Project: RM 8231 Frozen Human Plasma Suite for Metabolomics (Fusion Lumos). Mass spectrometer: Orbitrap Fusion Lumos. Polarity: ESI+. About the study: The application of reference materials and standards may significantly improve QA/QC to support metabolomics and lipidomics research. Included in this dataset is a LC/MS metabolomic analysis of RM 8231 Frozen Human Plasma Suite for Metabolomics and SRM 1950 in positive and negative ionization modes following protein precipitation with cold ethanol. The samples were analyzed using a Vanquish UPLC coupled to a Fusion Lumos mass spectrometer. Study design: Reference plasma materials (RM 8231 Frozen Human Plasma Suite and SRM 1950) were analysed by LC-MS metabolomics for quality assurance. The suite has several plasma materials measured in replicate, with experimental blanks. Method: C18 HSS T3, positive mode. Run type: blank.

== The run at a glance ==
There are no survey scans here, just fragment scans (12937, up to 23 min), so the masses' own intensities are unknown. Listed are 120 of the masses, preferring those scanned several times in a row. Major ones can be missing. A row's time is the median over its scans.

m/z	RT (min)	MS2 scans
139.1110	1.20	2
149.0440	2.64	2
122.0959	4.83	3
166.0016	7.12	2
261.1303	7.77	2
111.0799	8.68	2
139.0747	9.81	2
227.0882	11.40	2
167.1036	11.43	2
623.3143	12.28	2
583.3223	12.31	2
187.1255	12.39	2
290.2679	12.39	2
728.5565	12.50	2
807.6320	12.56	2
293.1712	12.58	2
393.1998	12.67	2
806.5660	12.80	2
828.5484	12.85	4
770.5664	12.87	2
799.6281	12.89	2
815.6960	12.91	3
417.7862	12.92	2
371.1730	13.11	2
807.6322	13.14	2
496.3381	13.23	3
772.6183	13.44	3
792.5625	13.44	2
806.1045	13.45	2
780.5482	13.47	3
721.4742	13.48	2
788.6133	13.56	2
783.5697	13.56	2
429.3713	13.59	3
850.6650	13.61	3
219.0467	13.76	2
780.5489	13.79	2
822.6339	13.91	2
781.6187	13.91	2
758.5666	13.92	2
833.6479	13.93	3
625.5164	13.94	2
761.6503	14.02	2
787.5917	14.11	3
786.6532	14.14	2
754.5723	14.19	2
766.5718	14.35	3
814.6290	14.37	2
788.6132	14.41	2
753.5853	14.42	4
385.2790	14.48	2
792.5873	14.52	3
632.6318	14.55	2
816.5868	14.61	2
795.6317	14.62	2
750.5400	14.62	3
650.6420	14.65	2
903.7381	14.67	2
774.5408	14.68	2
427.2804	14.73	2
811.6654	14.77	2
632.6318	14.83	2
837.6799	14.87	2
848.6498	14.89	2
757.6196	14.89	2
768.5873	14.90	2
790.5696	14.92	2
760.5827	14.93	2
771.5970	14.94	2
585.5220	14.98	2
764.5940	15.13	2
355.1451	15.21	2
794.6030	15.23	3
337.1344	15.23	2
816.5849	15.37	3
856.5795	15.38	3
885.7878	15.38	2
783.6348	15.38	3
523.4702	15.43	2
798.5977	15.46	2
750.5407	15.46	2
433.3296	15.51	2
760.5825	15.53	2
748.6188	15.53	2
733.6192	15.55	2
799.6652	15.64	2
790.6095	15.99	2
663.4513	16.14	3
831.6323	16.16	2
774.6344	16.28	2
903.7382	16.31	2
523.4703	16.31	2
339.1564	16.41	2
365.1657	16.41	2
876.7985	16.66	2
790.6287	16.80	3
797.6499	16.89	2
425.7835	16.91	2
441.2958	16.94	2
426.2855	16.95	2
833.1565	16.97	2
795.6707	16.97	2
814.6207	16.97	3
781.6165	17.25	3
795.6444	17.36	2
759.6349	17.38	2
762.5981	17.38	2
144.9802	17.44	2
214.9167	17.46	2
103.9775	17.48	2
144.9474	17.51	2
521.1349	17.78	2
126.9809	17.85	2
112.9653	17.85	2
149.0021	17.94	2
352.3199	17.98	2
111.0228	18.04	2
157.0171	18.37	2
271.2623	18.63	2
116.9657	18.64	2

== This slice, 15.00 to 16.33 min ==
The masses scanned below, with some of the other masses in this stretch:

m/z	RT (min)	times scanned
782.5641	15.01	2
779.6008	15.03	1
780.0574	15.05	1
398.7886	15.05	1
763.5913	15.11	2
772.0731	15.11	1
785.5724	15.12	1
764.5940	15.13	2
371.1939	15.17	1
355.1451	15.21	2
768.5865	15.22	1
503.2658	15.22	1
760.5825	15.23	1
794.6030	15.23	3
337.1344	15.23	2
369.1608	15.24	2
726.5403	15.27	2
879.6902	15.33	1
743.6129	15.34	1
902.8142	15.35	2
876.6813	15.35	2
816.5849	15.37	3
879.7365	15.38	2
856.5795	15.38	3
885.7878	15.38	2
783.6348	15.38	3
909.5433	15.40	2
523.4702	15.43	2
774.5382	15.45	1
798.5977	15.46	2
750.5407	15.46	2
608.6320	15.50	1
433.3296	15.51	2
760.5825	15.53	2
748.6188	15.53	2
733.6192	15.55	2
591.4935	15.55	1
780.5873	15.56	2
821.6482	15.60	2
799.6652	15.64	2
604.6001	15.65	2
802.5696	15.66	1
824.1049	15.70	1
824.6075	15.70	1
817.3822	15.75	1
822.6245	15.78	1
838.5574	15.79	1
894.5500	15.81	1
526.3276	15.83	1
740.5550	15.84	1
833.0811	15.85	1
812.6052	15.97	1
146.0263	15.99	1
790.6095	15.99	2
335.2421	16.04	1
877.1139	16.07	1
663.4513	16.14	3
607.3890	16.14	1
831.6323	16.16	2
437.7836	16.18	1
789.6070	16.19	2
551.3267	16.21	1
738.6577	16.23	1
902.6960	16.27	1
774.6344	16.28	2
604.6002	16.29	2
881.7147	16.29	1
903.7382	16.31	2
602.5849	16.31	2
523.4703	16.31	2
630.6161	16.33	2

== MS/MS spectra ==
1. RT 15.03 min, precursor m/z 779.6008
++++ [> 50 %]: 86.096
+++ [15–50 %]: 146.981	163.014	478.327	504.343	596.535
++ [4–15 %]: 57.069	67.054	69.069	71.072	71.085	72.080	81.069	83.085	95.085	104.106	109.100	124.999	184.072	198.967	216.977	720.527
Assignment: [M+Na]+ of SM 38:2;O2, C43H85N2O6P. Another ion of the same compound would help confirm this.
Annotated peaks:
- 57.069: C4H9+
- 67.054: C5H7+
- 69.069: C5H9+
- 71.085: C5H11+
- 72.080: C4H10N+
- 81.069: C6H9+
- 83.085: C6H11+
- 86.096: C5H12N+
- 95.085: C7H11+
- 104.106: C5H14NO+
- 109.100: C8H13+
- 146.981: C2H5NaO4P+
- 478.327: C24H49NO6P+
- 504.343: C26H51NO6P+
- 720.527: C40H76NNaO6P+ loss of C3H9N

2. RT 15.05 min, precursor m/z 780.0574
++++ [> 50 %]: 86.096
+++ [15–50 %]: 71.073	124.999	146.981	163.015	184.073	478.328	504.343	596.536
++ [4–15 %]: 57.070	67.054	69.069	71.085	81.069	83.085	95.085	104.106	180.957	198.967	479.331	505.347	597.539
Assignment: Low-mass fragments fit 104.106 C5H14NO+, 95.085 C7H11+, 86.096 C5H12N+, 83.085 C6H11+, 81.069 C6H9+, 71.085 C5H11+, 69.069 C5H9+, 67.054 C5H7+, 57.070 C4H9+. No confident formula. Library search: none.

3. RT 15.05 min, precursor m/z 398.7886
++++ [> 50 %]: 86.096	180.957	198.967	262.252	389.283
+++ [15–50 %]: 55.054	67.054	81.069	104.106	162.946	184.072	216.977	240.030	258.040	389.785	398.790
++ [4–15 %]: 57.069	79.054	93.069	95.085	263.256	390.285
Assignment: Low-mass fragments fit 104.106 C5H14NO+, 95.085 C7H11+, 93.069 C7H9+, 86.096 C5H12N+, 81.069 C6H9+, 79.054 C6H7+, 67.054 C5H7+, 57.069 C4H9+, 55.054 C4H7+. Possible markers: 104.106 (choline). No confident formula. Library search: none.

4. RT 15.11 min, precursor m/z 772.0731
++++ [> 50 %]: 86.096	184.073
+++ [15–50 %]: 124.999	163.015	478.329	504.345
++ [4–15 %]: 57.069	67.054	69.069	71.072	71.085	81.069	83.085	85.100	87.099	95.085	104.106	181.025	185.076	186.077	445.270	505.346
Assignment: Low-mass fragments fit 104.106 C5H14NO+, 95.085 C7H11+, 86.096 C5H12N+, 85.100 C6H13+, 83.085 C6H11+, 81.069 C6H9+, 71.085 C5H11+, 69.069 C5H9+, 67.054 C5H7+, 57.069 C4H9+. No confident formula. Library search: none.

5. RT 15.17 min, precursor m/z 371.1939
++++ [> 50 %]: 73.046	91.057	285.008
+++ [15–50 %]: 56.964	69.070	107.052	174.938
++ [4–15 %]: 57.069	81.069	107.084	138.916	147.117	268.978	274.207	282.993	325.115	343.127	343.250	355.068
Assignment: Reads as metal adduct ion.

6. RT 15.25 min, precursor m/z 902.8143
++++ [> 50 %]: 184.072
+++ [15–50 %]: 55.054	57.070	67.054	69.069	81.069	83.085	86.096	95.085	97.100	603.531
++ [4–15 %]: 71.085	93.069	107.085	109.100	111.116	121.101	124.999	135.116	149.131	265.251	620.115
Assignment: Level 4: C57H108NO6+.
Annotated peaks:
- 55.054: C4H7+
- 57.070: C4H9+
- 67.054: C5H7+
- 69.069: C5H9+
- 71.085: C5H11+
- 81.069: C6H9+
- 83.085: C6H11+
- 86.096: C5H12N+
- 93.069: C7H9+
- 95.085: C7H11+
- 97.100: C7H13+
- 107.085: C8H11+
- 109.100: C8H13+
- 111.116: C8H15+
- 121.101: C9H13+
- 135.116: C10H15+
- 149.131: C11H17+
- 265.251: C18H33O+
- 603.531: C39H71O4+

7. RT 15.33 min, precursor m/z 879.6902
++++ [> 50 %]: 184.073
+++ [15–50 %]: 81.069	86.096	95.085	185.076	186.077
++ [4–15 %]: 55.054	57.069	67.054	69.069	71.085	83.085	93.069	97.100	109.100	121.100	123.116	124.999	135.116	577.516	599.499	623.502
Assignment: Low-mass fragments fit 123.116 C9H15+, 121.100 C9H13+, 109.100 C8H13+, 97.100 C7H13+, 95.085 C7H11+, 93.069 C7H9+, 86.096 C5H12N+, 83.085 C6H11+, 81.069 C6H9+, 71.085 C5H11+, 69.069 C5H9+, 67.054 C5H7+, 57.069 C4H9+, 55.054 C4H7+. No confident formula. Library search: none.

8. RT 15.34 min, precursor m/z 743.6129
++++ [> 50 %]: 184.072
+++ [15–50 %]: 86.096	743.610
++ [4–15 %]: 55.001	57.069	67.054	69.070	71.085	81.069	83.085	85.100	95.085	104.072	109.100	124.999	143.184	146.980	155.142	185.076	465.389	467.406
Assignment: Low-mass fragments fit 155.142 C10H19O+, 109.100 C8H13+, 95.085 C7H11+, 86.096 C5H12N+, 83.085 C6H11+, 81.069 C6H9+, 71.085 C5H11+, 69.070 C5H9+, 67.054 C5H7+, 57.069 C4H9+. No confident formula. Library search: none.

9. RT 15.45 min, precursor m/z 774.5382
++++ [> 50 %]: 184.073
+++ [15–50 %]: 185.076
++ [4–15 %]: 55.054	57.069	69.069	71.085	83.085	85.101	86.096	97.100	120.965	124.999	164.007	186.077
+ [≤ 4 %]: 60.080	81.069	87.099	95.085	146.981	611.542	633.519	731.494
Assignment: Ion formula probably C43H78NNaO7P+. Likely class: Glycerophospholipids. Another ion of the same compound would help confirm this.
Annotated peaks:
- 55.054: C4H7+
- 57.069: C4H9+
- 69.069: C5H9+
- 71.085: C5H11+
- 83.085: C6H11+
- 85.101: C6H13+
- 86.096: C5H12N+
- 97.100: C7H13+
- 164.007: C2H8NNaO4P+

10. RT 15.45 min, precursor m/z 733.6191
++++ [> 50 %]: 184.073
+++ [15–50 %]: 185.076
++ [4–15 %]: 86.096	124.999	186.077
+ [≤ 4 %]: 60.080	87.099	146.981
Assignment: Likely formula C41H85N2O6P ([M+H]+, ion C41H86N2O6P+). Likely class: Sphingolipids.
Annotated peaks:
- 86.096: C5H12N+
- 124.999: C2H6O4P+
- 184.073: C5H15NO4P+

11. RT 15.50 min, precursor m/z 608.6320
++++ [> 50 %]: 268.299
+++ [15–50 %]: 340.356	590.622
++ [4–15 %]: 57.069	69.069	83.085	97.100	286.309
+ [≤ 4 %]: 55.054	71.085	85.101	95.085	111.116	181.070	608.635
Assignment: Likely formula C40H81NO2 ([M+H]+, ion C40H82NO2+).
Annotated peaks:
- 57.069: C4H9+
- 69.069: C5H9+
- 83.085: C6H11+
- 97.100: C7H13+
- 268.299: C18H38N+
- 286.309: C18H40NO+
- 608.635: precursor

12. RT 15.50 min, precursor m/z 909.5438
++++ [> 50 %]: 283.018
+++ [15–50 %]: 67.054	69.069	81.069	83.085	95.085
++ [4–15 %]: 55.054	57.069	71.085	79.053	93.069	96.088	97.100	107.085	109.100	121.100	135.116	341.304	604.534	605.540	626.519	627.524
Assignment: Ion formula probably C47H83NaO13P+.
Annotated peaks:
- 55.054: C4H7+
- 57.069: C4H9+
- 67.054: C5H7+
- 69.069: C5H9+
- 71.085: C5H11+
- 79.053: C6H7+
- 81.069: C6H9+
- 83.085: C6H11+
- 93.069: C7H9+
- 95.085: C7H11+
- 97.100: C7H13+
- 107.085: C8H11+
- 109.100: C8H13+
- 121.100: C9H13+
- 135.116: C10H15+
- 283.018: C6H13NaO9P+
- 626.519: C39H71NaO4+•

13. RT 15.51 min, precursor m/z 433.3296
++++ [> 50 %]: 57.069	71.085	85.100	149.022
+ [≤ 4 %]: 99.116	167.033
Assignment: Ion formula C27H45O4+; adduct and structure open. Likely class: Benzene and substituted derivatives.
Annotated peaks:
- 57.069: C4H9+
- 71.085: C5H11+
- 85.100: C6H13+
- 149.022: C8H5O3+

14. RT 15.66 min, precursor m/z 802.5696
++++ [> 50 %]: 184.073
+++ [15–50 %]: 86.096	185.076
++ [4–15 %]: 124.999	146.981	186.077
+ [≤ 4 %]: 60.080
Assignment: Ion formula probably C45H82NNaO7P+. Another ion of the same compound would help confirm this.
Annotated peaks:
- 86.096: C5H12N+
- 146.981: C2H5NaO4P+

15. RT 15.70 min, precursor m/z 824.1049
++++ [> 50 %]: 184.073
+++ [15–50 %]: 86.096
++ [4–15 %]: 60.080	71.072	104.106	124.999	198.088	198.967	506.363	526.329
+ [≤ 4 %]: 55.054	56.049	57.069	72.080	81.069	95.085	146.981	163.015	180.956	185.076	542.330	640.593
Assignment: Low-mass fragments fit 104.106 C5H14NO+, 86.096 C5H12N+. No confident formula. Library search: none.

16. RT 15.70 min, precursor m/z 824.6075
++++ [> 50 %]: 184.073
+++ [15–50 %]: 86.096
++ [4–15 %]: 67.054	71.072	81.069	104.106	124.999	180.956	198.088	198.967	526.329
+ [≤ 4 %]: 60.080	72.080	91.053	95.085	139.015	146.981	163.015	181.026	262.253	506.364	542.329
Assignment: Ion formula probably C45H88NNaO8P+. Another ion of the same compound would help confirm this.
Annotated peaks:
- 67.054: C5H7+
- 81.069: C6H9+
- 86.096: C5H12N+
- 104.106: C5H14NO+

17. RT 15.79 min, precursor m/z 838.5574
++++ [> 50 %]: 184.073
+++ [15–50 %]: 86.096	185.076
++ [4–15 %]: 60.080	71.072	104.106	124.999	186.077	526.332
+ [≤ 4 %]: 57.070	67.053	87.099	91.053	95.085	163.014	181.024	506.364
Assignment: Low-mass fragments fit 104.106 C5H14NO+, 86.096 C5H12N+. No confident formula. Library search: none.

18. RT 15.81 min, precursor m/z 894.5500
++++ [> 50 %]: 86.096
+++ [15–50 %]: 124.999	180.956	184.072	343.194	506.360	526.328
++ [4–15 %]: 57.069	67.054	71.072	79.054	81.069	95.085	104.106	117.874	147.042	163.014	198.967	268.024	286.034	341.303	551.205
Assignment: Low-mass fragments fit 104.106 C5H14NO+, 95.085 C7H11+, 86.096 C5H12N+, 81.069 C6H9+, 79.054 C6H7+, 67.054 C5H7+, 57.069 C4H9+. No confident formula. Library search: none.

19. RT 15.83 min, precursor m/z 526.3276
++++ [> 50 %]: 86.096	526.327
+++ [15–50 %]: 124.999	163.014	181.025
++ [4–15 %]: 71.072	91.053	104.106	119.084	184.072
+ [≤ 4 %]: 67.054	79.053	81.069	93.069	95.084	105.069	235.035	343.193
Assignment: Tentative formulas, best first: C28H49NO6P+, score 0.75. The first would be C28H48NO6P as [M+H]+. Assuming C28H49NO6P+: peaks explained: 184.072 C5H15NO4P+, 181.025 C5H10O5P+, 163.014 C5H8O4P+, 124.999 C2H6O4P+, 119.084 C9H11+, 104.106 C5H14NO+, 91.053 C7H7+, 86.096 C5H12N+. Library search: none.

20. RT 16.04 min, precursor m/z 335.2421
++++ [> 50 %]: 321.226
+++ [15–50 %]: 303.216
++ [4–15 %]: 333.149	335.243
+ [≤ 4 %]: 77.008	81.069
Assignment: Tentative formulas, best first: C18H31N4O2+, score 0.10. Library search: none.

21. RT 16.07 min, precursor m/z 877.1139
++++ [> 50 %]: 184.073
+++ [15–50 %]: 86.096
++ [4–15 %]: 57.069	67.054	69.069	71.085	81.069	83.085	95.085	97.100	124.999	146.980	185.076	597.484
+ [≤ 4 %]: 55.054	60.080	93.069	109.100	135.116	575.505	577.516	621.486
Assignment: Low-mass fragments fit 95.085 C7H11+, 86.096 C5H12N+, 83.085 C6H11+, 81.069 C6H9+, 69.069 C5H9+, 67.054 C5H7+, 57.069 C4H9+. No confident formula. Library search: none.

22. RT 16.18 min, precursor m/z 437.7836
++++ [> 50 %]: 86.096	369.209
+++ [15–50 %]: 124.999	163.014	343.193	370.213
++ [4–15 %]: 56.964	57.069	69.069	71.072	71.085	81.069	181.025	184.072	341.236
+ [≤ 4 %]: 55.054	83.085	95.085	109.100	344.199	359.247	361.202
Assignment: Low-mass fragments fit 86.096 C5H12N+, 81.069 C6H9+, 71.085 C5H11+, 69.069 C5H9+, 57.069 C4H9+. No confident formula. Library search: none.

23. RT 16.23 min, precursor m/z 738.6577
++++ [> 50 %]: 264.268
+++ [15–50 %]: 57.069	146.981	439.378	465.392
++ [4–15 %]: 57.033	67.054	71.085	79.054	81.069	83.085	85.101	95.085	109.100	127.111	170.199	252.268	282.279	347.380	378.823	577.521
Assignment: Ion formula probably C45H88NO6+.
Annotated peaks:
- 57.033: C3H5O+
- 57.069: C4H9+
- 67.054: C5H7+
- 71.085: C5H11+
- 79.054: C6H7+
- 81.069: C6H9+
- 83.085: C6H11+
- 85.101: C6H13+
- 95.085: C7H11+
- 109.100: C8H13+
- 127.111: C8H15O+
- 264.268: C18H34N+
- 465.392: C29H53O4+

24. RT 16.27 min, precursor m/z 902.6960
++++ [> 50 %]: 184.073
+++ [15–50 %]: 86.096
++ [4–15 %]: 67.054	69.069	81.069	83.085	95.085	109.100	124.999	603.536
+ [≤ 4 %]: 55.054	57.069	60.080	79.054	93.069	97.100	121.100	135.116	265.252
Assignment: Low-mass fragments fit 95.085 C7H11+, 86.096 C5H12N+, 81.069 C6H9+, 69.069 C5H9+, 67.054 C5H7+. No confident formula. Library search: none.

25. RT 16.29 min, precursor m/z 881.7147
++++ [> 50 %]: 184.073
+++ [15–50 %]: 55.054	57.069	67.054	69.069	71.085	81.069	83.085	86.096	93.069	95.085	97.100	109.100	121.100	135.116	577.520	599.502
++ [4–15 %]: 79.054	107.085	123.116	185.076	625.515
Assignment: Low-mass fragments fit 135.116 C10H15+, 123.116 C9H15+, 121.100 C9H13+, 109.100 C8H13+, 107.085 C8H11+, 97.100 C7H13+, 95.085 C7H11+, 93.069 C7H9+, 86.096 C5H12N+, 83.085 C6H11+, 81.069 C6H9+, 79.054 C6H7+, 71.085 C5H11+, 69.069 C5H9+, 67.054 C5H7+, 57.069 C4H9+, 55.054 C4H7+. No confident formula. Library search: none.

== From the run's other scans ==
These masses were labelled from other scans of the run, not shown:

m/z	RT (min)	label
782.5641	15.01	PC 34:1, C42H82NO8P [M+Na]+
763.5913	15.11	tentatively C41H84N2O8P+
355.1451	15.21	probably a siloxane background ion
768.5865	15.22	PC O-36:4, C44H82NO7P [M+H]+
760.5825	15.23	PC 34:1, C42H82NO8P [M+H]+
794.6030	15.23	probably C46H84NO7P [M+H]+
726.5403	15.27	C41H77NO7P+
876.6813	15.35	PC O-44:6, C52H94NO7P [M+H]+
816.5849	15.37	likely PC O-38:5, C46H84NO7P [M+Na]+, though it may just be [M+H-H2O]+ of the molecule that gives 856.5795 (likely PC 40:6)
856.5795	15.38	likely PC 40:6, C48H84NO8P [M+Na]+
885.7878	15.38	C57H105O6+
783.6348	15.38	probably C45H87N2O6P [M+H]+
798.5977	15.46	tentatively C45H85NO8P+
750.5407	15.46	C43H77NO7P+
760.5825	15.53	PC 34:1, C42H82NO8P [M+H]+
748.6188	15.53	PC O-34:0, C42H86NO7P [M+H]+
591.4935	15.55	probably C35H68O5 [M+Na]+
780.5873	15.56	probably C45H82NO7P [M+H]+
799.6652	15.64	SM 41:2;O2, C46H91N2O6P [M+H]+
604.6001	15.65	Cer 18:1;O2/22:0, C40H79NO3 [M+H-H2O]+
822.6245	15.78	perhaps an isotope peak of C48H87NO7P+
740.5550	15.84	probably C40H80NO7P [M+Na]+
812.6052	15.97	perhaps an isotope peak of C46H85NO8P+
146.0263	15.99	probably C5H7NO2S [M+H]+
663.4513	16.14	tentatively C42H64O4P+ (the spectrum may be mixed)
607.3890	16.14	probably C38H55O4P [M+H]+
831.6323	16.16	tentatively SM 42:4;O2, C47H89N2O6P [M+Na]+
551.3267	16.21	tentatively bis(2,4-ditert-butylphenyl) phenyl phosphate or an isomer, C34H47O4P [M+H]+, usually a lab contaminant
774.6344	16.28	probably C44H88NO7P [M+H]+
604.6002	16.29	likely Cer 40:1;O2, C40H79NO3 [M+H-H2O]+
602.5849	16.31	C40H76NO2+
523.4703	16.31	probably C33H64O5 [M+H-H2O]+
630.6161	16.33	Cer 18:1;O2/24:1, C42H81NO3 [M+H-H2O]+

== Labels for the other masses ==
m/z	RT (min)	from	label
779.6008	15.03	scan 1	likely SM 38:2;O2, C43H85N2O6P [M+Na]+
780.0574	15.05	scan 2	not assigned
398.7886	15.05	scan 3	not assigned
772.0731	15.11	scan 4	not assigned
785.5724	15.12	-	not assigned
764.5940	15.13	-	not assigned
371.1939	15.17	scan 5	probably a metal adduct ion
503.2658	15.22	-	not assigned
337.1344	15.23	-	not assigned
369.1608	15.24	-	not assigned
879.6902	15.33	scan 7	not assigned
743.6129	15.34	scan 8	not assigned
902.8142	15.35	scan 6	C57H108NO6+
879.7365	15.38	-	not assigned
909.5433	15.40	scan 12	tentatively C47H83NaO13P+
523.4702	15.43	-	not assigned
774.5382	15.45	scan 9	tentatively C43H78NNaO7P+
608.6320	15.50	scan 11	probably C40H81NO2 [M+H]+
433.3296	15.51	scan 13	C27H45O4+
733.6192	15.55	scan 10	probably C41H85N2O6P [M+H]+
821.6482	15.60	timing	probably [M+Na]+ of the molecule that gives 799.6652 (SM 41:2;O2)
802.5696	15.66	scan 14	tentatively C45H82NNaO7P+
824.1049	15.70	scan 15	not assigned
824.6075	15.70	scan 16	tentatively C45H88NNaO8P+
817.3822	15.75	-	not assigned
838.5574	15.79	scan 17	not assigned
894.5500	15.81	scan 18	not assigned
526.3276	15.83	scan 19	not assigned
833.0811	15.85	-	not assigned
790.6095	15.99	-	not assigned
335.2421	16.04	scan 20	not assigned
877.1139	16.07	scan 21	not assigned
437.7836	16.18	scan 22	not assigned
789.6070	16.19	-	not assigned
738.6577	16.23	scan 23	tentatively C45H88NO6+
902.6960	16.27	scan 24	not assigned
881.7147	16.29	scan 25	not assigned
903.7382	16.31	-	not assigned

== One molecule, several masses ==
- At 15.64 min, 2 masses probably come from one molecule, SM 41:2;O2 (C46H91N2O6P): 799.6652 [M+H]+ and 821.6482 [M+Na]+.